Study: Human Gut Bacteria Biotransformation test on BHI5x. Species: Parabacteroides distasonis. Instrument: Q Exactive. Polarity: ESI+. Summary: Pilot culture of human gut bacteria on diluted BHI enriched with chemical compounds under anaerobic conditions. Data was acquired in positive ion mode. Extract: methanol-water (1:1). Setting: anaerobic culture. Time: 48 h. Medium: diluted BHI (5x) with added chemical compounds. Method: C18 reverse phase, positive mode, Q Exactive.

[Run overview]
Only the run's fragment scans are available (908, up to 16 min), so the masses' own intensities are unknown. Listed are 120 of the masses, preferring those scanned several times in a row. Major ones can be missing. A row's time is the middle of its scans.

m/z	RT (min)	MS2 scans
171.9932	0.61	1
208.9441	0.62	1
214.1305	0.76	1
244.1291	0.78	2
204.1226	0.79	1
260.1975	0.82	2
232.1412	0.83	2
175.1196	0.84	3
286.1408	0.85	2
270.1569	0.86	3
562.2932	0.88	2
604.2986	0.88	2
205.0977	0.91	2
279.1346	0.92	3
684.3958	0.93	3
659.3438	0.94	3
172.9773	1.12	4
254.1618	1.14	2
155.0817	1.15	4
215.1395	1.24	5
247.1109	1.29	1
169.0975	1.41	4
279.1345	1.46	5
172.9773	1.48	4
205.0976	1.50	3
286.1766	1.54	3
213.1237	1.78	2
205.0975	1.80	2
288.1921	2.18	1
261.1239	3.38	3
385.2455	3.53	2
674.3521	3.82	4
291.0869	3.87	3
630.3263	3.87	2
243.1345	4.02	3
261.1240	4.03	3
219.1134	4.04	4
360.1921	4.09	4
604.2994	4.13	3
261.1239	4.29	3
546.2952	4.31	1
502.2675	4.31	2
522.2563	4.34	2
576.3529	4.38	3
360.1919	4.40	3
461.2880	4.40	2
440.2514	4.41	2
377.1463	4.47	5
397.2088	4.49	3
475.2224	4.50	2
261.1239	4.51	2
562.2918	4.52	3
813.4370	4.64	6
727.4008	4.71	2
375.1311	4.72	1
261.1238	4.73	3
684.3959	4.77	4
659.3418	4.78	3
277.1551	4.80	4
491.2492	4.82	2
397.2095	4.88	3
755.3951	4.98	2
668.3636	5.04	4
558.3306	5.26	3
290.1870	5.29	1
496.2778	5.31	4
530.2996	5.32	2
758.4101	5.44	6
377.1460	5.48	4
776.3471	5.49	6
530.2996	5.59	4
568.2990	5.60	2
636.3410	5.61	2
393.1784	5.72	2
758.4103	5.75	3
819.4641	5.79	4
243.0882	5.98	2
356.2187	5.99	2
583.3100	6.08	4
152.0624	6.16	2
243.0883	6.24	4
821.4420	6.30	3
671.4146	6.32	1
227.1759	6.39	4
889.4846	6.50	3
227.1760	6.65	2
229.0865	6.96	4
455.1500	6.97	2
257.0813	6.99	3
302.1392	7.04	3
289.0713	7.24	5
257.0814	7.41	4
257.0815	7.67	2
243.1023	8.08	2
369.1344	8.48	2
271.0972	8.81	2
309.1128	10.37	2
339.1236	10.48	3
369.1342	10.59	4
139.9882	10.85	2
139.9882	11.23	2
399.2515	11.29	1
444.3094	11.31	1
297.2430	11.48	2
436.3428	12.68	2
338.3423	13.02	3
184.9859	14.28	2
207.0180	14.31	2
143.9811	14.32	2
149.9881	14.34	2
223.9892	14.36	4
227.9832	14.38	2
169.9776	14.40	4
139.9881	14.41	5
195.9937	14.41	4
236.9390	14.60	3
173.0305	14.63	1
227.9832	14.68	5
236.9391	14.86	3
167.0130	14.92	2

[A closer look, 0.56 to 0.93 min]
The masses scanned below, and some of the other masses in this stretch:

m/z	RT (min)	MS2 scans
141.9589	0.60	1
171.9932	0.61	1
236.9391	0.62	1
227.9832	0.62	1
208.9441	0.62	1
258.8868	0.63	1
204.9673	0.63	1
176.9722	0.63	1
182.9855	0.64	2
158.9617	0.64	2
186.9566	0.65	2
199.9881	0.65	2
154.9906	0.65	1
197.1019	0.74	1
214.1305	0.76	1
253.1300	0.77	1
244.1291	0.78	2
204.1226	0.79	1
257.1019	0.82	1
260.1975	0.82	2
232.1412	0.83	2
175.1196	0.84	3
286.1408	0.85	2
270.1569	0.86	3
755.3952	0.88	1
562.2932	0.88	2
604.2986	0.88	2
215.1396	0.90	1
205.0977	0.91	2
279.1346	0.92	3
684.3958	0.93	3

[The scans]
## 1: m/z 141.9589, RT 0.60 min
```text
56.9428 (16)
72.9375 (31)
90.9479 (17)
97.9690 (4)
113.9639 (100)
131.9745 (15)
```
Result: Likely inorganic or metal-containing ion. Estimated probability 0.80.

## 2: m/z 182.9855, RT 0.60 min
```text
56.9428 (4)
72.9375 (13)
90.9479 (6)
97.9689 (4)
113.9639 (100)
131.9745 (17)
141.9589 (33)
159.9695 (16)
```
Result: Likely inorganic or metal-containing ion. Estimated probability 0.80.

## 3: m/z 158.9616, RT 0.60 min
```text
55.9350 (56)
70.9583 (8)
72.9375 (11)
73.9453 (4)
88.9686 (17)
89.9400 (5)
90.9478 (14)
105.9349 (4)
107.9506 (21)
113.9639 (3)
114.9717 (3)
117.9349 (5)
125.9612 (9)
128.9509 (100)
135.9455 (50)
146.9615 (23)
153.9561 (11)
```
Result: Likely salt cluster ion. Estimated probability 0.80.

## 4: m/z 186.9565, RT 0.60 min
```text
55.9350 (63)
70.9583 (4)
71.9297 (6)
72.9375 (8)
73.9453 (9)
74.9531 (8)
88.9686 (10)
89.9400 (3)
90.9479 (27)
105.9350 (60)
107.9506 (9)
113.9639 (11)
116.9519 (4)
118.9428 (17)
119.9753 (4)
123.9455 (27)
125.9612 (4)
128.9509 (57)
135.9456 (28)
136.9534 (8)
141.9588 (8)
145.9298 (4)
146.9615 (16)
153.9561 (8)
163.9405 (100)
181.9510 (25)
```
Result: Likely inorganic or metal-containing ion. Estimated probability 0.80.

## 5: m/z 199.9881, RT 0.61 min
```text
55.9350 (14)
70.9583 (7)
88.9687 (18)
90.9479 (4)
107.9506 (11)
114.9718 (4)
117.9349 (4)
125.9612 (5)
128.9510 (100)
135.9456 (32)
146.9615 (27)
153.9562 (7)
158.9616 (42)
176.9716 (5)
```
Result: Likely inorganic or metal-containing ion. Estimated probability 0.80.

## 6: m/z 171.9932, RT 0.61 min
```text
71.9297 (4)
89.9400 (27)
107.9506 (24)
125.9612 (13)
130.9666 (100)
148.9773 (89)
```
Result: Likely inorganic or metal-containing ion. Estimated probability 0.80.

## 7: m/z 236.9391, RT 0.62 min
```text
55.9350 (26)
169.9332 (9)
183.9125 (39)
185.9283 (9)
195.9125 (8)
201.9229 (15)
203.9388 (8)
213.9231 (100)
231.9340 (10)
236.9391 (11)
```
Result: Likely inorganic or metal-containing ion. Estimated probability 0.80.

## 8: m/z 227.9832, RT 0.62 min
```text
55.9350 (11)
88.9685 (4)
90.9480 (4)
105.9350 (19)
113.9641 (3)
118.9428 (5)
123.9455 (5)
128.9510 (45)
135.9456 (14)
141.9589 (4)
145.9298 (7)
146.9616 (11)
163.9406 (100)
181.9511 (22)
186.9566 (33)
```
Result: Likely inorganic or metal-containing ion. Estimated probability 0.80.

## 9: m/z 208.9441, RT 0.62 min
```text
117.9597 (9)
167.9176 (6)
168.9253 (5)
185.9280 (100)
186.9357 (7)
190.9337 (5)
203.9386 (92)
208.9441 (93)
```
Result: Likely inorganic or metal-containing ion. Estimated probability 0.80.

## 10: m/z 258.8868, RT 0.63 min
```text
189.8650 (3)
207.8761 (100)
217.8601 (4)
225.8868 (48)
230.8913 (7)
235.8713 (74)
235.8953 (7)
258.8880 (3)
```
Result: Reads as iron adduct ion (Fe2C4H5NO5+). Estimated probability 0.76.

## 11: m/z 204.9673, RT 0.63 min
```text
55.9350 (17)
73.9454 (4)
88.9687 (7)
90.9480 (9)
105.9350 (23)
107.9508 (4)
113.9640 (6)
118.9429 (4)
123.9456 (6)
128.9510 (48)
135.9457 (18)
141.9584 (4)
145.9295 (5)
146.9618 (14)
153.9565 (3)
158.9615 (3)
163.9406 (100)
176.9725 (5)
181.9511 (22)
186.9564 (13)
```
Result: Likely inorganic or metal-containing ion. Estimated probability 0.80.

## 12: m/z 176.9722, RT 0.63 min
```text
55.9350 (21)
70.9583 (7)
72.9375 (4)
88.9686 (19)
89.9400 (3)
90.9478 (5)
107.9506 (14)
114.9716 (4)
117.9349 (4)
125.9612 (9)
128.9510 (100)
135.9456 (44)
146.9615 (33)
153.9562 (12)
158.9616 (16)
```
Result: Likely inorganic or metal-containing ion. Estimated probability 0.80.

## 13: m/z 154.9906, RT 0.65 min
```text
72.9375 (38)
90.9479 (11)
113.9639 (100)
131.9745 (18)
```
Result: Likely inorganic or metal-containing ion. Estimated probability 0.80.

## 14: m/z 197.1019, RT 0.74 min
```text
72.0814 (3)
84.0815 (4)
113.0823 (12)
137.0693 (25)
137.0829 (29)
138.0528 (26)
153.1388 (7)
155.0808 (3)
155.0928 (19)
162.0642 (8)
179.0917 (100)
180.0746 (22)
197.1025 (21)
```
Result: Ion formula C6H14N4NaO2+; adduct and structure open. Estimated probability 1.00.
Peaks:
- 113.0823 C4H9N4+ (C2H5NaO2 lost)
- 137.0693 C5H10N2NaO+ (CH4N2O lost)
- 137.0829 C6H9N4+
- 138.0528 C5H9NNaO2+ (CH5N3 lost)
- 155.0928 C6H11N4O+
- 180.0746 C6H11N3NaO2+ (NH3 lost)
- 197.1025 C6H14N4NaO2+ (precursor)

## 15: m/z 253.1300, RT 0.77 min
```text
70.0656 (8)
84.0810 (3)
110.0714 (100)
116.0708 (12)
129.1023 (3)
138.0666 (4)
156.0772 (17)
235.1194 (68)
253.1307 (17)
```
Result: Tentatively Histidylproline, NC(Cc1c[nH]cn1)C(=O)N1CCCC1C(=O)O or a related isomer (C11H16N4O3, [M+H]+). Estimated probability 0.54.
Peaks:
- 70.0656 C4H8N+
- 110.0714 C5H8N3+
- 116.0708 C5H10NO2+
- 138.0666 C6H8N3O+
- 156.0772 C6H10N3O2+ (C5H7NO lost)
- 235.1194 C11H15N4O2+ (H2O lost)
- 253.1307 C11H17N4O3+ (precursor)

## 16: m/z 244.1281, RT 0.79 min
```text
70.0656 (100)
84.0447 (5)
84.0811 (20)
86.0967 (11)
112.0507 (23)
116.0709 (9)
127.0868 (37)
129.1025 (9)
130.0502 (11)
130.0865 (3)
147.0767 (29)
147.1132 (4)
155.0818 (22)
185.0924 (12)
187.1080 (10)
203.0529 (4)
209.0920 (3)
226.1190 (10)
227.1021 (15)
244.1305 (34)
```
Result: C10H18N3O4+; most likely C10H17N3O4 as [M+H]+. No structure assigned. Estimated probability 0.83.
Peaks:
- 70.0656 C4H8N+
- 84.0447 C4H6NO+
- 84.0811 C5H10N+
- 86.0967 C5H12N+
- 112.0507 C4H6N3O+
- 116.0709 C5H10NO2+
- 127.0868 C6H11N2O+
- 129.1025 C6H13N2O+
- 130.0502 C5H8NO3+
- 147.0767 C5H11N2O3+ (C5H7NO lost)
- 147.1132 C6H15N2O2+ (C4H3NO2 lost)
- 155.0818 C7H11N2O2+ (C3H7NO2 lost)
- 185.0924 C8H13N2O3+ (C2H5NO lost)
- 187.1080 C8H15N2O3+ (C2H3NO lost)
- 226.1190 C10H16N3O3+ (H2O lost)
- 244.1305 C10H18N3O4+ (precursor)

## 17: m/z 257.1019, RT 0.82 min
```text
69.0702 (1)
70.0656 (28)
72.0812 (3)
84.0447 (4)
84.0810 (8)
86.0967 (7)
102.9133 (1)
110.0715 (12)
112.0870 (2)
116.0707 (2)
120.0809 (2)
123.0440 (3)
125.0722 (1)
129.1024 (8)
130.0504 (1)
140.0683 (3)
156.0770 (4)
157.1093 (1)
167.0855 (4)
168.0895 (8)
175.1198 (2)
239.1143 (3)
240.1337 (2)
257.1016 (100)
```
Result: Ion formula probably C11H14N4NaO2+. This ion alone may not settle the call. Estimated probability 0.56.
Peaks:
- 69.0702 C5H9+
- 70.0656 C4H8N+
- 72.0812 C4H10N+
- 84.0447 C4H6NO+
- 84.0810 C5H10N+
- 86.0967 C5H12N+
- 110.0715 C5H8N3+
- 112.0870 C5H10N3+
- 116.0707 C5H10NO2+
- 120.0809 C8H10N+
- 123.0440 C7H7O2+
- 140.0683 C5H11NNaO2+
- 156.0770 C6H10N3O2+
- 168.0895 C8H12N2O2+•
- 257.1016 C11H14N4NaO2+ (precursor)

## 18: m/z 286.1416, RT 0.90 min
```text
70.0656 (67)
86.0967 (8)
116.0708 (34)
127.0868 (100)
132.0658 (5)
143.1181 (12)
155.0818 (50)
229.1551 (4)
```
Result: Likely Glycyl-prolyl-hydroxyproline, NCC(=O)N1CCCC1C(=O)N1CC(O)CC1C(=O)O or a close isomer (C12H19N3O5, [M+H]+). Estimated probability 0.76. Likely class: Carboxylic acids and derivatives.
Peaks:
- 70.0656 C4H8N+
- 86.0967 C5H12N+
- 116.0708 C5H10NO2+
- 127.0868 C6H11N2O+
- 132.0658 C5H10NO3+
- 143.1181 C7H15N2O+
- 155.0818 C7H11N2O2+

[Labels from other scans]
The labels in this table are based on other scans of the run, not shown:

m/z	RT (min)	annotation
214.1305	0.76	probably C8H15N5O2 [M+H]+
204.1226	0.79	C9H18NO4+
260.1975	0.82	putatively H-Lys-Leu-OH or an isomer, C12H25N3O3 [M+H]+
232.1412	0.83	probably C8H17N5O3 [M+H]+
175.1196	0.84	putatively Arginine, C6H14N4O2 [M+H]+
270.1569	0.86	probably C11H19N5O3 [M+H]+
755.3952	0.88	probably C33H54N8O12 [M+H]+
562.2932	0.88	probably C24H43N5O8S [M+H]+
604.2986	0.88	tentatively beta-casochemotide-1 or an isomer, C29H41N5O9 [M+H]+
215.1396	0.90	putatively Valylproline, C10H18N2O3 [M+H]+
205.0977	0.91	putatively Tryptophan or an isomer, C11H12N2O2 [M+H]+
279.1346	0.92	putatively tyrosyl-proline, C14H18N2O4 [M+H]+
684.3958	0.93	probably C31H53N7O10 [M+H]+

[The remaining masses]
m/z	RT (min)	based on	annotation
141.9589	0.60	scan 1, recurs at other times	probably an inorganic or metal-containing ion (perhaps background, or a peak's tail)
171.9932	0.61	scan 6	probably an inorganic or metal-containing ion
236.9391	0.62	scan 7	probably an inorganic or metal-containing ion
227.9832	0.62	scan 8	probably an inorganic or metal-containing ion
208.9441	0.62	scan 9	probably an inorganic or metal-containing ion
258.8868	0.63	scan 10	probably an iron adduct ion
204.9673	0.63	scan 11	probably an inorganic or metal-containing ion
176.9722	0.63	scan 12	probably an inorganic or metal-containing ion
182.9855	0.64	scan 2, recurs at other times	probably an inorganic or metal-containing ion (perhaps background, or a peak's tail)
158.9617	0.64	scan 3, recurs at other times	probably a salt cluster ion (perhaps background, or a peak's tail)
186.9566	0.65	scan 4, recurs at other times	probably an inorganic or metal-containing ion (perhaps background, or a peak's tail)
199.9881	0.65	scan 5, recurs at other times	probably an inorganic or metal-containing ion (perhaps background, or a peak's tail)
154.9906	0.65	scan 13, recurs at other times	probably an inorganic or metal-containing ion (perhaps background, or a peak's tail)
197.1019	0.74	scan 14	C6H14N4NaO2+
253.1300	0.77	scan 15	tentatively Histidylproline or an isomer, C11H16N4O3 [M+H]+
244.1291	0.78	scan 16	probably C10H17N3O4 [M+H]+
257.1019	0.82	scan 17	tentatively C11H14N4NaO2+
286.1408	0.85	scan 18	likely Glycyl-prolyl-hydroxyproline or an isomer, C12H19N3O5 [M+H]+